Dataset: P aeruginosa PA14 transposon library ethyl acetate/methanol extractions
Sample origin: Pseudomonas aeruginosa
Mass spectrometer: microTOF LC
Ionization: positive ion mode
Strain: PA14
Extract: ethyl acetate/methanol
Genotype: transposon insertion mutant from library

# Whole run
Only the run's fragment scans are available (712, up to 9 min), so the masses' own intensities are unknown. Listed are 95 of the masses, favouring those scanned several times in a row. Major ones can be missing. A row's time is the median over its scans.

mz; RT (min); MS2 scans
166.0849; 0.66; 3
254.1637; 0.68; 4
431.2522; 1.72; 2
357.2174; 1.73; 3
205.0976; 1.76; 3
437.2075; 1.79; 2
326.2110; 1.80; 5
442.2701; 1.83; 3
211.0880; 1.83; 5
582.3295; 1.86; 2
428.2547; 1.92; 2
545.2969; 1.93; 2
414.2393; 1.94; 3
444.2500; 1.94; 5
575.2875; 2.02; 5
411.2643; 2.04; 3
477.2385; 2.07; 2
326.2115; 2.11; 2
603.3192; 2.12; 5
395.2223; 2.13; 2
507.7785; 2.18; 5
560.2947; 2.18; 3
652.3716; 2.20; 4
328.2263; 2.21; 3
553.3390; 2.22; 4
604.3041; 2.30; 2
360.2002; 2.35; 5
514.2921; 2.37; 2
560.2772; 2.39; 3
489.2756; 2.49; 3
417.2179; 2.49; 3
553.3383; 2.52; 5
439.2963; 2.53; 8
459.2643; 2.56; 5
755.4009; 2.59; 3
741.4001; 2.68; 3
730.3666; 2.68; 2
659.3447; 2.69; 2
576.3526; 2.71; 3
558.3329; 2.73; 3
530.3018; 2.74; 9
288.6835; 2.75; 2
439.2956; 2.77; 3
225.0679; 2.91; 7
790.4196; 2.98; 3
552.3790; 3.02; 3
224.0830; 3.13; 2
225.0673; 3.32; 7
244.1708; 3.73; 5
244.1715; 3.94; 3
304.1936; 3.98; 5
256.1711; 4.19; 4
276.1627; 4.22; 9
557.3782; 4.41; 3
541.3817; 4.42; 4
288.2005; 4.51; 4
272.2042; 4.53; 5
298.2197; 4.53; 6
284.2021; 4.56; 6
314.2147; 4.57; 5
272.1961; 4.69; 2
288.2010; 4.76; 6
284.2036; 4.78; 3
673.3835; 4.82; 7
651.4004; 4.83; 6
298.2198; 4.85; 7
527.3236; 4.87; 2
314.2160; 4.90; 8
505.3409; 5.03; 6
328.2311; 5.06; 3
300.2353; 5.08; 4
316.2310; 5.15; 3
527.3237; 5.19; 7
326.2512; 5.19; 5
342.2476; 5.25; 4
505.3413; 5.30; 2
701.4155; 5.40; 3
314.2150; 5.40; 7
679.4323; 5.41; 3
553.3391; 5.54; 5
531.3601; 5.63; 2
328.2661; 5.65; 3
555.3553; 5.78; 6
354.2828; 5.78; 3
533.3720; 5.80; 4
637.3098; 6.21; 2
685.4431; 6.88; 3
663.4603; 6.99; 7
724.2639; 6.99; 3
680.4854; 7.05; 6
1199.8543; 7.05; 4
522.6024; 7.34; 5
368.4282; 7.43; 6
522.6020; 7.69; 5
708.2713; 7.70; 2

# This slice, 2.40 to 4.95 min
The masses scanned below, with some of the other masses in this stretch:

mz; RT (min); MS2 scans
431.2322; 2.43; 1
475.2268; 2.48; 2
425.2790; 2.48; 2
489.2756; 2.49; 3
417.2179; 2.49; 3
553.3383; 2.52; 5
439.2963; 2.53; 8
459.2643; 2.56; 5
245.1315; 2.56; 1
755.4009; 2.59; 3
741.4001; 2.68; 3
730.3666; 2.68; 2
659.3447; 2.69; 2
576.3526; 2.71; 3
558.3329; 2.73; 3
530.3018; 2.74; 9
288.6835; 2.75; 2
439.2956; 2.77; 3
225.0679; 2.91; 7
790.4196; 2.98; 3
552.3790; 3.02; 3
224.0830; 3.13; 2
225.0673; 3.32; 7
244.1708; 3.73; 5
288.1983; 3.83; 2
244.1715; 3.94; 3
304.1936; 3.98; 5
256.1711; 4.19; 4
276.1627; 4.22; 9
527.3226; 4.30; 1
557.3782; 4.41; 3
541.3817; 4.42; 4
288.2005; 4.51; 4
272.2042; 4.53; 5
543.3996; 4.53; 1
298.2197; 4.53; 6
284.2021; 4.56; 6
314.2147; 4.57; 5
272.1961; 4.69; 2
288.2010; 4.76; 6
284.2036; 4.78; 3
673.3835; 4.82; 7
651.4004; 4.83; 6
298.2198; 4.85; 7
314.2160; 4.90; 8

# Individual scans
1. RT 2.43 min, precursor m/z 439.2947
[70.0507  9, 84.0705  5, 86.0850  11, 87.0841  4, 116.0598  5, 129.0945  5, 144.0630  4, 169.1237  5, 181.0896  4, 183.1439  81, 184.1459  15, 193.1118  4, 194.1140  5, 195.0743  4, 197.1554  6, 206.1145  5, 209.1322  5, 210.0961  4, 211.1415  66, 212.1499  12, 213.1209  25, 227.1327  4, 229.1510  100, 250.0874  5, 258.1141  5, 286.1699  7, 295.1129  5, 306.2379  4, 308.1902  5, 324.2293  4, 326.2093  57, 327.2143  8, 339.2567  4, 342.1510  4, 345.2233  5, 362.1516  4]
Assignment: C22H39N4O5+; most likely C22H38N4O5 as [M+H]+. No structure assigned.

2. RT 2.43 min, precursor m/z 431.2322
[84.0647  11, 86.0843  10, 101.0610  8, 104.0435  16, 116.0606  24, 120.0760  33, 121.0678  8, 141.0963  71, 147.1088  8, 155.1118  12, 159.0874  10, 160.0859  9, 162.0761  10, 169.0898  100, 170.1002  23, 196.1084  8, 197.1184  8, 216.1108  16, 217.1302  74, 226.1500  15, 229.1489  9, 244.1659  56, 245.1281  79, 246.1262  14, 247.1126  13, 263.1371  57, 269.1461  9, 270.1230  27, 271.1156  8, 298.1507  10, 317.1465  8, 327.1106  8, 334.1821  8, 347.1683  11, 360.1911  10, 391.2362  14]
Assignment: C22H31N4O5+; most likely C22H30N4O5 as [M+H]+. No structure assigned. A better scan would help confirm this.
Peak assignments:
  360.1911 C19H26N3O4+ loss of C3H5NO
  347.1683 C17H23N4O4+ loss of C5H8O
  317.1465 C17H21N2O4+
  270.1230 C15H16N3O2+
  246.1262 C13H16N3O2+
  245.1281 C14H17N2O2+
  244.1659 C11H22N3O3+
  217.1302 C8H17N4O3+
  197.1184 C11H17O3+
  196.1084 C9H14N3O2+
  162.0761 C6H12NO4+
  160.0859 C9H10N3+
  159.0874 C5H11N4O2+
  120.0760 C3H10N3O2+
  101.0610 C5H9O2+
Structure candidates for C22H30N4O5 [M+H]+, most likely first:
  CC(N)C(=O)N1CCCC1C(=O)NC(Cc1ccccc1)C(=O)N1CCCC1C(=O)O (in silico), p=0.16
  something else, p=0.84

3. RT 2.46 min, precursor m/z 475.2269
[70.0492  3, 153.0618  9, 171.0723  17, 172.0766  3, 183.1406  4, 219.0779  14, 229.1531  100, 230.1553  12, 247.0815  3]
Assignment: Tentative composition C20H35N4O7S+. A better scan would help confirm this.
Peak assignments:
  229.1531 C11H21N2O3+

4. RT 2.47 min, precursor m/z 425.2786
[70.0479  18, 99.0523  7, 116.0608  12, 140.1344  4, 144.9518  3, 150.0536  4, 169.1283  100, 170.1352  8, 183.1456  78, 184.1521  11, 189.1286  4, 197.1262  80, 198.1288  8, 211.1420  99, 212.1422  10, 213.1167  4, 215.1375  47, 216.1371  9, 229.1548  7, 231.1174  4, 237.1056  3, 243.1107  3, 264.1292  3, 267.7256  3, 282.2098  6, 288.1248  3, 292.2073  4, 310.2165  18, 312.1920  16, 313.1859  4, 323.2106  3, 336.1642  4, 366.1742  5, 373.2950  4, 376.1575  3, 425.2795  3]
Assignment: C21H37N4O5+; most likely C21H36N4O5 as [M+H]+. No structure assigned. A better scan would help confirm this.
Peak assignments:
  425.2795 C21H37N4O5+ (precursor)
  313.1859 C14H25N4O4+
  312.1920 C15H26N3O4+
  231.1174 C18H15+
  229.1548 C11H21N2O3+
  216.1371 C14H18NO+
  215.1375 C10H19N2O3+
  212.1422 C15H18N+
Structure candidates for C21H36N4O5 [M+H]+, most likely first:
  CC(C)CC(N)C(=O)N1CCCC1C(=O)NC(C(=O)N1CCCC1C(=O)O)C(C)C (in silico), p=0.12
  CCC(C)C(N)C(=O)N1CCCC1C(=O)NC(C(=O)N1CCCC1C(=O)O)C(C)C (in silico), p=0.04
  something else, p=0.84

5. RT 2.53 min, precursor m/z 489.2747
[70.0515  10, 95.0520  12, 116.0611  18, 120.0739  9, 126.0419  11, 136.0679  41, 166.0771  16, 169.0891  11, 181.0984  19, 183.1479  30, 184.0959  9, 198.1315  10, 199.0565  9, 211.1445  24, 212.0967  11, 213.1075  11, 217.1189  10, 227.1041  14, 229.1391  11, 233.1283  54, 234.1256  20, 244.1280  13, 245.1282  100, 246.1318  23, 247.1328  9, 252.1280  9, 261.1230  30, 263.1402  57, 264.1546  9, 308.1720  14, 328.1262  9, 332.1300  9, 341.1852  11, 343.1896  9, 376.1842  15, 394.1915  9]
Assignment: Tentatively CC(C)CC(N)C(=O)N1CCCC1C(=O)NC(Cc1ccc(O)cc1)C(=O)N1CCCC1C(=O)O or a related isomer (C25H36N4O6, [M+H]+). A better scan would help confirm this.
Peak assignments:
  376.1842 C19H26N3O5+
  328.1262 C17H18N3O4+
  264.1546 C10H22N3O5+
  261.1230 C14H17N2O3+
  245.1282 C14H17N2O2+
  244.1280 C10H18N3O4+
  233.1283 C13H17N2O2+
  217.1189 C9H17N2O4+
  213.1075 C6H17N2O6+
  211.1445 C11H19N2O2+
  184.0959 C9H14NO3+
  183.1479 C10H19N2O+
  181.0984 C9H13N2O2+
Structure candidates for C25H36N4O6 [M+H]+, most likely first:
  CC(C)CC(N)C(=O)N1CCCC1C(=O)NC(Cc1ccc(O)cc1)C(=O)N1CCCC1C(=O)O, p=0.27
  CCC(C)C(N)C(=O)N1CCCC1C(=O)NC(Cc1ccc(O)cc1)C(=O)N1CCCC1C(=O)O (in silico), p=0.04
  something else, p=0.69

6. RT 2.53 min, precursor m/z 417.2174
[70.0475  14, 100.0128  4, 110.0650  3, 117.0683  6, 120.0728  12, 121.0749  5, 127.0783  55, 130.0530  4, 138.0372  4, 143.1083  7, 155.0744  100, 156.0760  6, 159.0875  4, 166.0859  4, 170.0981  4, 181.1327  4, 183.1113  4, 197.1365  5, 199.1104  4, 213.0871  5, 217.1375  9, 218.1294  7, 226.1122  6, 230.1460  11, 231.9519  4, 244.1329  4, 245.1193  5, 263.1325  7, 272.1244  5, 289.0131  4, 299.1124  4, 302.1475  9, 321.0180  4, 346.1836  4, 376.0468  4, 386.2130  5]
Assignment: Tentative composition C21H29N4O5+. A better scan would help confirm this.
Peak assignments:
  302.1475 C16H20N3O3+
  272.1244 C11H18N3O5+
  263.1325 C9H19N4O5+
  218.1294 C12H16N3O+
  213.0871 C9H13N2O4+
  170.0981 C12H12N+
  166.0859 C9H12NO2+
  143.1083 C8H15O2+
  117.0683 C9H9+
Structure candidates for C21H28N4O5 [M+H]+, most likely first:
  NC(Cc1ccccc1)C(=O)N1CCCC1C(=O)NCC(=O)N1CCCC1C(=O)O, p=0.12
  NCC(=O)N1CCCC1C(=O)NC(Cc1ccccc1)C(=O)N1CCCC1C(=O)O (in silico), p=0.03
  O=C(CNC(=O)C1CCCN1)NC(Cc1ccccc1)C(=O)N1CCCC1C(=O)O (in silico), p=0.03
  something else, p=0.82

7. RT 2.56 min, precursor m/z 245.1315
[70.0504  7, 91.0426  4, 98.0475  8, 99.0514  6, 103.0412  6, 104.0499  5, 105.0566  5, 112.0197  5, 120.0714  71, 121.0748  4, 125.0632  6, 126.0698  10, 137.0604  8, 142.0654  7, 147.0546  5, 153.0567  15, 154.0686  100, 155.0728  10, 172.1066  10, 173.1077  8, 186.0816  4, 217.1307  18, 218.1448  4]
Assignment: Tentative composition C14H17N2O2+. A better scan would help confirm this. Some main peaks are unassigned, so the spectrum may be mixed.

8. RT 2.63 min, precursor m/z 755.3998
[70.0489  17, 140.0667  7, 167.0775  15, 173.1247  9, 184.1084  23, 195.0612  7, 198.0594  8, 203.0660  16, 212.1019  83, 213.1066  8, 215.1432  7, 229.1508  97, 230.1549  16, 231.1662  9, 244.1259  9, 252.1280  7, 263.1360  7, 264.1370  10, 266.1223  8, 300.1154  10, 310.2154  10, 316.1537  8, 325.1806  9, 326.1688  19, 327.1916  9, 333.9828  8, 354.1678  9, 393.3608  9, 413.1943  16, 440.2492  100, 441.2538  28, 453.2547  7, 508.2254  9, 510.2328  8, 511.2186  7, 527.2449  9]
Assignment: C33H55N8O12+; most likely C33H54N8O12 as [M+H]+. No structure assigned.
Peak assignments:
  393.3608 C23H45N4O+
  252.1280 C7H18N5O5+
  244.1259 C5H18N5O6+
  215.1432 C15H19O+
  212.1019 C9H14N3O3+
  184.1084 C8H14N3O2+

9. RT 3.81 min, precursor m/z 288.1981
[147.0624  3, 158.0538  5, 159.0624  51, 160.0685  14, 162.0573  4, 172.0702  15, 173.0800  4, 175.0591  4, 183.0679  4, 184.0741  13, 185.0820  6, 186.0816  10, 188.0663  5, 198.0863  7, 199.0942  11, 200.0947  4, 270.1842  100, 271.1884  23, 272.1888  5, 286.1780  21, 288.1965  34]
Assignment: Tentative composition C18H26NO2+. A better scan would help confirm this.

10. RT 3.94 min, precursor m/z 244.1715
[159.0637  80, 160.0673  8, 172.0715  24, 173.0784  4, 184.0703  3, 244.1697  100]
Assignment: Tentative composition C16H22NO+. A better scan would help confirm this. Some main peaks are unassigned, so the spectrum may be mixed.

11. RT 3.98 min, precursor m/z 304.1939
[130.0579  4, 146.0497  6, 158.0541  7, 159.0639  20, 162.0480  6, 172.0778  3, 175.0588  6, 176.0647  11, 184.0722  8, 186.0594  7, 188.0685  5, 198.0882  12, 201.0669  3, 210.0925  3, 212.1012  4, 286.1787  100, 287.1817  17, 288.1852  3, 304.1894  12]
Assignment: Tentative composition C18H26NO3+.
Peak assignments:
  304.1894 C18H26NO3+ (precursor)
  286.1787 C18H24NO2+ loss of H2O
  188.0685 C11H10NO2+

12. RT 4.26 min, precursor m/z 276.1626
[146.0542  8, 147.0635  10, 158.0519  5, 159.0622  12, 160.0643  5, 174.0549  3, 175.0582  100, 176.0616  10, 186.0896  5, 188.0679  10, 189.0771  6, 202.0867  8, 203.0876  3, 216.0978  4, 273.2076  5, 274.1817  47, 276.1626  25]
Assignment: Tentative composition C16H22NO3+. A better scan would help confirm this. Some main peaks are unassigned, so the spectrum may be mixed.

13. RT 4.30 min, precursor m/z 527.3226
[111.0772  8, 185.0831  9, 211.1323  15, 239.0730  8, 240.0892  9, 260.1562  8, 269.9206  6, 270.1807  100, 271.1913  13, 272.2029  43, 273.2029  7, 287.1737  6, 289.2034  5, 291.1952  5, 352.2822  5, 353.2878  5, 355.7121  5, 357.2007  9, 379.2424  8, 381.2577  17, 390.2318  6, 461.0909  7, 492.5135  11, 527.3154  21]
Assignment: Tentatively Rha-C10-C10, CCCCCCCC(CC(=O)O)OC(=O)CC(CCCCCCC)OC1OC(C)C(O)C(O)C1O or a related isomer (C26H48O9, [M+Na]+).
Peak assignments:
  527.3154 C26H48NaO9+ (precursor)
  381.2577 C20H38NaO5+
  379.2424 C20H36NaO5+
  353.2878 C25H37O+
  291.1952 C16H28NaO3+
  289.2034 C15H29O5+
  273.2029 C15H29O4+
  271.1913 C15H27O4+
  111.0772 C5H12NaO+

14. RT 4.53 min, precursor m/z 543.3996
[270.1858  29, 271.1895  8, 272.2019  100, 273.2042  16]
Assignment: Tentative composition C36H51N2O2+.
Peak assignments:
  272.2019 C18H26NO+
  270.1858 C18H24NO+

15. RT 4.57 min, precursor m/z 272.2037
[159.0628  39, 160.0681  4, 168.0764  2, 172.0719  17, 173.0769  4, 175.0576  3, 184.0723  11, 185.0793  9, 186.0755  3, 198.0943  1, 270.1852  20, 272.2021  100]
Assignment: Tentative composition C18H26NO+. A better scan would help confirm this.

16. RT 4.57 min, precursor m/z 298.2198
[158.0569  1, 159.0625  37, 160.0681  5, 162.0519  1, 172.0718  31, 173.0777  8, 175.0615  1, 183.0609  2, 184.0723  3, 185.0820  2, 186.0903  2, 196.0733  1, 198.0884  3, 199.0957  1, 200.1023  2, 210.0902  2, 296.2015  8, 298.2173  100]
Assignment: Tentative composition C20H28NO+. A better scan would help confirm this.

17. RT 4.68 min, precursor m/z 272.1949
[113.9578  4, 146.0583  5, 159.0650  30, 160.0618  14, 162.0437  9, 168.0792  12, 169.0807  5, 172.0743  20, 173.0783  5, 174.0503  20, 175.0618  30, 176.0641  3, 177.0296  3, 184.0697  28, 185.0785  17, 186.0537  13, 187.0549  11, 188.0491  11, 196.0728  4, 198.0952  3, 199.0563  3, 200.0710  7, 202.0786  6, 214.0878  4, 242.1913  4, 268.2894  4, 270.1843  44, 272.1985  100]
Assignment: Reads as magnesium adduct ion (MgC13H27N3Na+).

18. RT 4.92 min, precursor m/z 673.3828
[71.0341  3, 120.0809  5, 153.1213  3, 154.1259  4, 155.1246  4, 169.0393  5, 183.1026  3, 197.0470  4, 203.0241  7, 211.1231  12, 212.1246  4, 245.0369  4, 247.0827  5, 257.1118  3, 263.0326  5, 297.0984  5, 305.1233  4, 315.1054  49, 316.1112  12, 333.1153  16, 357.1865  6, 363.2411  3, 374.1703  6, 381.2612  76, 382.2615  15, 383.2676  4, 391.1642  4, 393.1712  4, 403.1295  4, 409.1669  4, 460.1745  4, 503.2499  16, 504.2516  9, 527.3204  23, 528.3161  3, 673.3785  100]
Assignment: Tentatively Rha-Rha-C10-C10, CCCCCCCC(CC(=O)O)OC(=O)CC(CCCCCCC)OC1OC(C)C(O)C(O)C1OC1OC(C)C(O)C(O)C1O or a related isomer (C32H58O13, [M+Na]+).
Peak assignments:
  673.3785 C32H58NaO13+ (precursor)
  391.1642 C17H27O10+
  363.2411 C18H35O7+
  297.0984 C14H17O7+
  247.0827 C10H15O7+
  183.1026 C10H15O3+

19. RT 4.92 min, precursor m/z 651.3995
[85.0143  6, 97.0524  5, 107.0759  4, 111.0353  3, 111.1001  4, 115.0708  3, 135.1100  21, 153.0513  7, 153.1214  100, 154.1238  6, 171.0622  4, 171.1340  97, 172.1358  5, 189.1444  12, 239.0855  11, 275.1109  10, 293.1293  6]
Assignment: Appears at about the same time as scan 18, and together they fit one molecule, C32H58O13, as [M+Na]+ there and [M+H]+ here. So this ion is probably C32H59O13+.

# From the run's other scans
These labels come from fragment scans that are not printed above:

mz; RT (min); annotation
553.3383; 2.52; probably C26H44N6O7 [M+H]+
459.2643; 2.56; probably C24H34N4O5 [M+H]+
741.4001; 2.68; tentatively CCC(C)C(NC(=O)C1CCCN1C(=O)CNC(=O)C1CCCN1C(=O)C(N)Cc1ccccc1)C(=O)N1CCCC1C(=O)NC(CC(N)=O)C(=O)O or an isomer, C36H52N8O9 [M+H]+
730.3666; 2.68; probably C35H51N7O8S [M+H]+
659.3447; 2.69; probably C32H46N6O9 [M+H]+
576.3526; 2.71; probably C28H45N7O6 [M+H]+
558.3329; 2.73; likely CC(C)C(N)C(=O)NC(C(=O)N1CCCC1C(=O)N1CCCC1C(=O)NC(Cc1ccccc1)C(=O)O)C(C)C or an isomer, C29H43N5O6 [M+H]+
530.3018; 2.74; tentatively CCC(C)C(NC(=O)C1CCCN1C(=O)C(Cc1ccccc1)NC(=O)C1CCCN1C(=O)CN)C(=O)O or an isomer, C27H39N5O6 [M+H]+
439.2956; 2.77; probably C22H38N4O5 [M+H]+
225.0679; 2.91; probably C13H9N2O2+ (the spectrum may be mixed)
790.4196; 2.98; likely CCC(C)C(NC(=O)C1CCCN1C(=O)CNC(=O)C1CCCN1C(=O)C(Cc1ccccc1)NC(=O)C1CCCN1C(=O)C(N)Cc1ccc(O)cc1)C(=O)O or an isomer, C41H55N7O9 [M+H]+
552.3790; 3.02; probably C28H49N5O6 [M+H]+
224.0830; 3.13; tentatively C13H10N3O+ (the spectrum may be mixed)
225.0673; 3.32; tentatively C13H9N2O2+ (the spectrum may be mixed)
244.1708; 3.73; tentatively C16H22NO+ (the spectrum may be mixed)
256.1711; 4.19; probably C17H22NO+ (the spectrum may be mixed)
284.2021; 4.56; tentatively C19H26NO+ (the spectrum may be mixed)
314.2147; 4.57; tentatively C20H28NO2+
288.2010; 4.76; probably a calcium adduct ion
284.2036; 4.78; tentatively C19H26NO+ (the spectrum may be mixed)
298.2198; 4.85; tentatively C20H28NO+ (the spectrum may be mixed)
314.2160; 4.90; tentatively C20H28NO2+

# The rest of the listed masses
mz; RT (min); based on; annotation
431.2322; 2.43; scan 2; probably C22H30N4O5 [M+H]+
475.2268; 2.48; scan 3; tentatively C20H35N4O7S+
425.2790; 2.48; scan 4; probably C21H36N4O5 [M+H]+
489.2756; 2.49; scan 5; tentatively CC(C)CC(N)C(=O)N1CCCC1C(=O)NC(Cc1ccc(O)cc1)C(=O)N1CCCC1C(=O)O or an isomer, C25H36N4O6 [M+H]+
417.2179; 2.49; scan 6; tentatively C21H29N4O5+
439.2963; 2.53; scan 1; probably C22H38N4O5 [M+H]+
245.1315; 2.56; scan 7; tentatively C14H17N2O2+ (the spectrum may be mixed)
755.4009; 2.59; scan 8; probably C33H54N8O12 [M+H]+
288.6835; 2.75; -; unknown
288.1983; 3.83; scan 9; tentatively C18H26NO2+
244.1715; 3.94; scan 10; tentatively C16H22NO+ (the spectrum may be mixed)
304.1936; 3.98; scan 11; tentatively C18H26NO3+
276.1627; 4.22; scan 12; tentatively C16H22NO3+ (the spectrum may be mixed)
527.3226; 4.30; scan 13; tentatively Rha-C10-C10 or an isomer, C26H48O9 [M+Na]+
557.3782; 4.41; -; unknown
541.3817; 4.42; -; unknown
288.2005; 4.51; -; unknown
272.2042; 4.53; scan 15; tentatively C18H26NO+
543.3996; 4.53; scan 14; tentatively C36H51N2O2+
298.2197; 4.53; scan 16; tentatively C20H28NO+
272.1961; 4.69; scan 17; probably a magnesium adduct ion
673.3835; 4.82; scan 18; tentatively Rha-Rha-C10-C10 or an isomer, C32H58O13 [M+Na]+
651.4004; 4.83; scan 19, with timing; probably [M+H]+ of the molecule that gives 673.3835 (tentatively Rha-Rha-C10-C10 or an isomer)

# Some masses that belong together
- At 4.82 min, 2 masses probably come from one molecule, tentatively Rha-Rha-C10-C10 or an isomer (C32H58O13): 673.3835 [M+Na]+ and 651.4004 [M+H]+.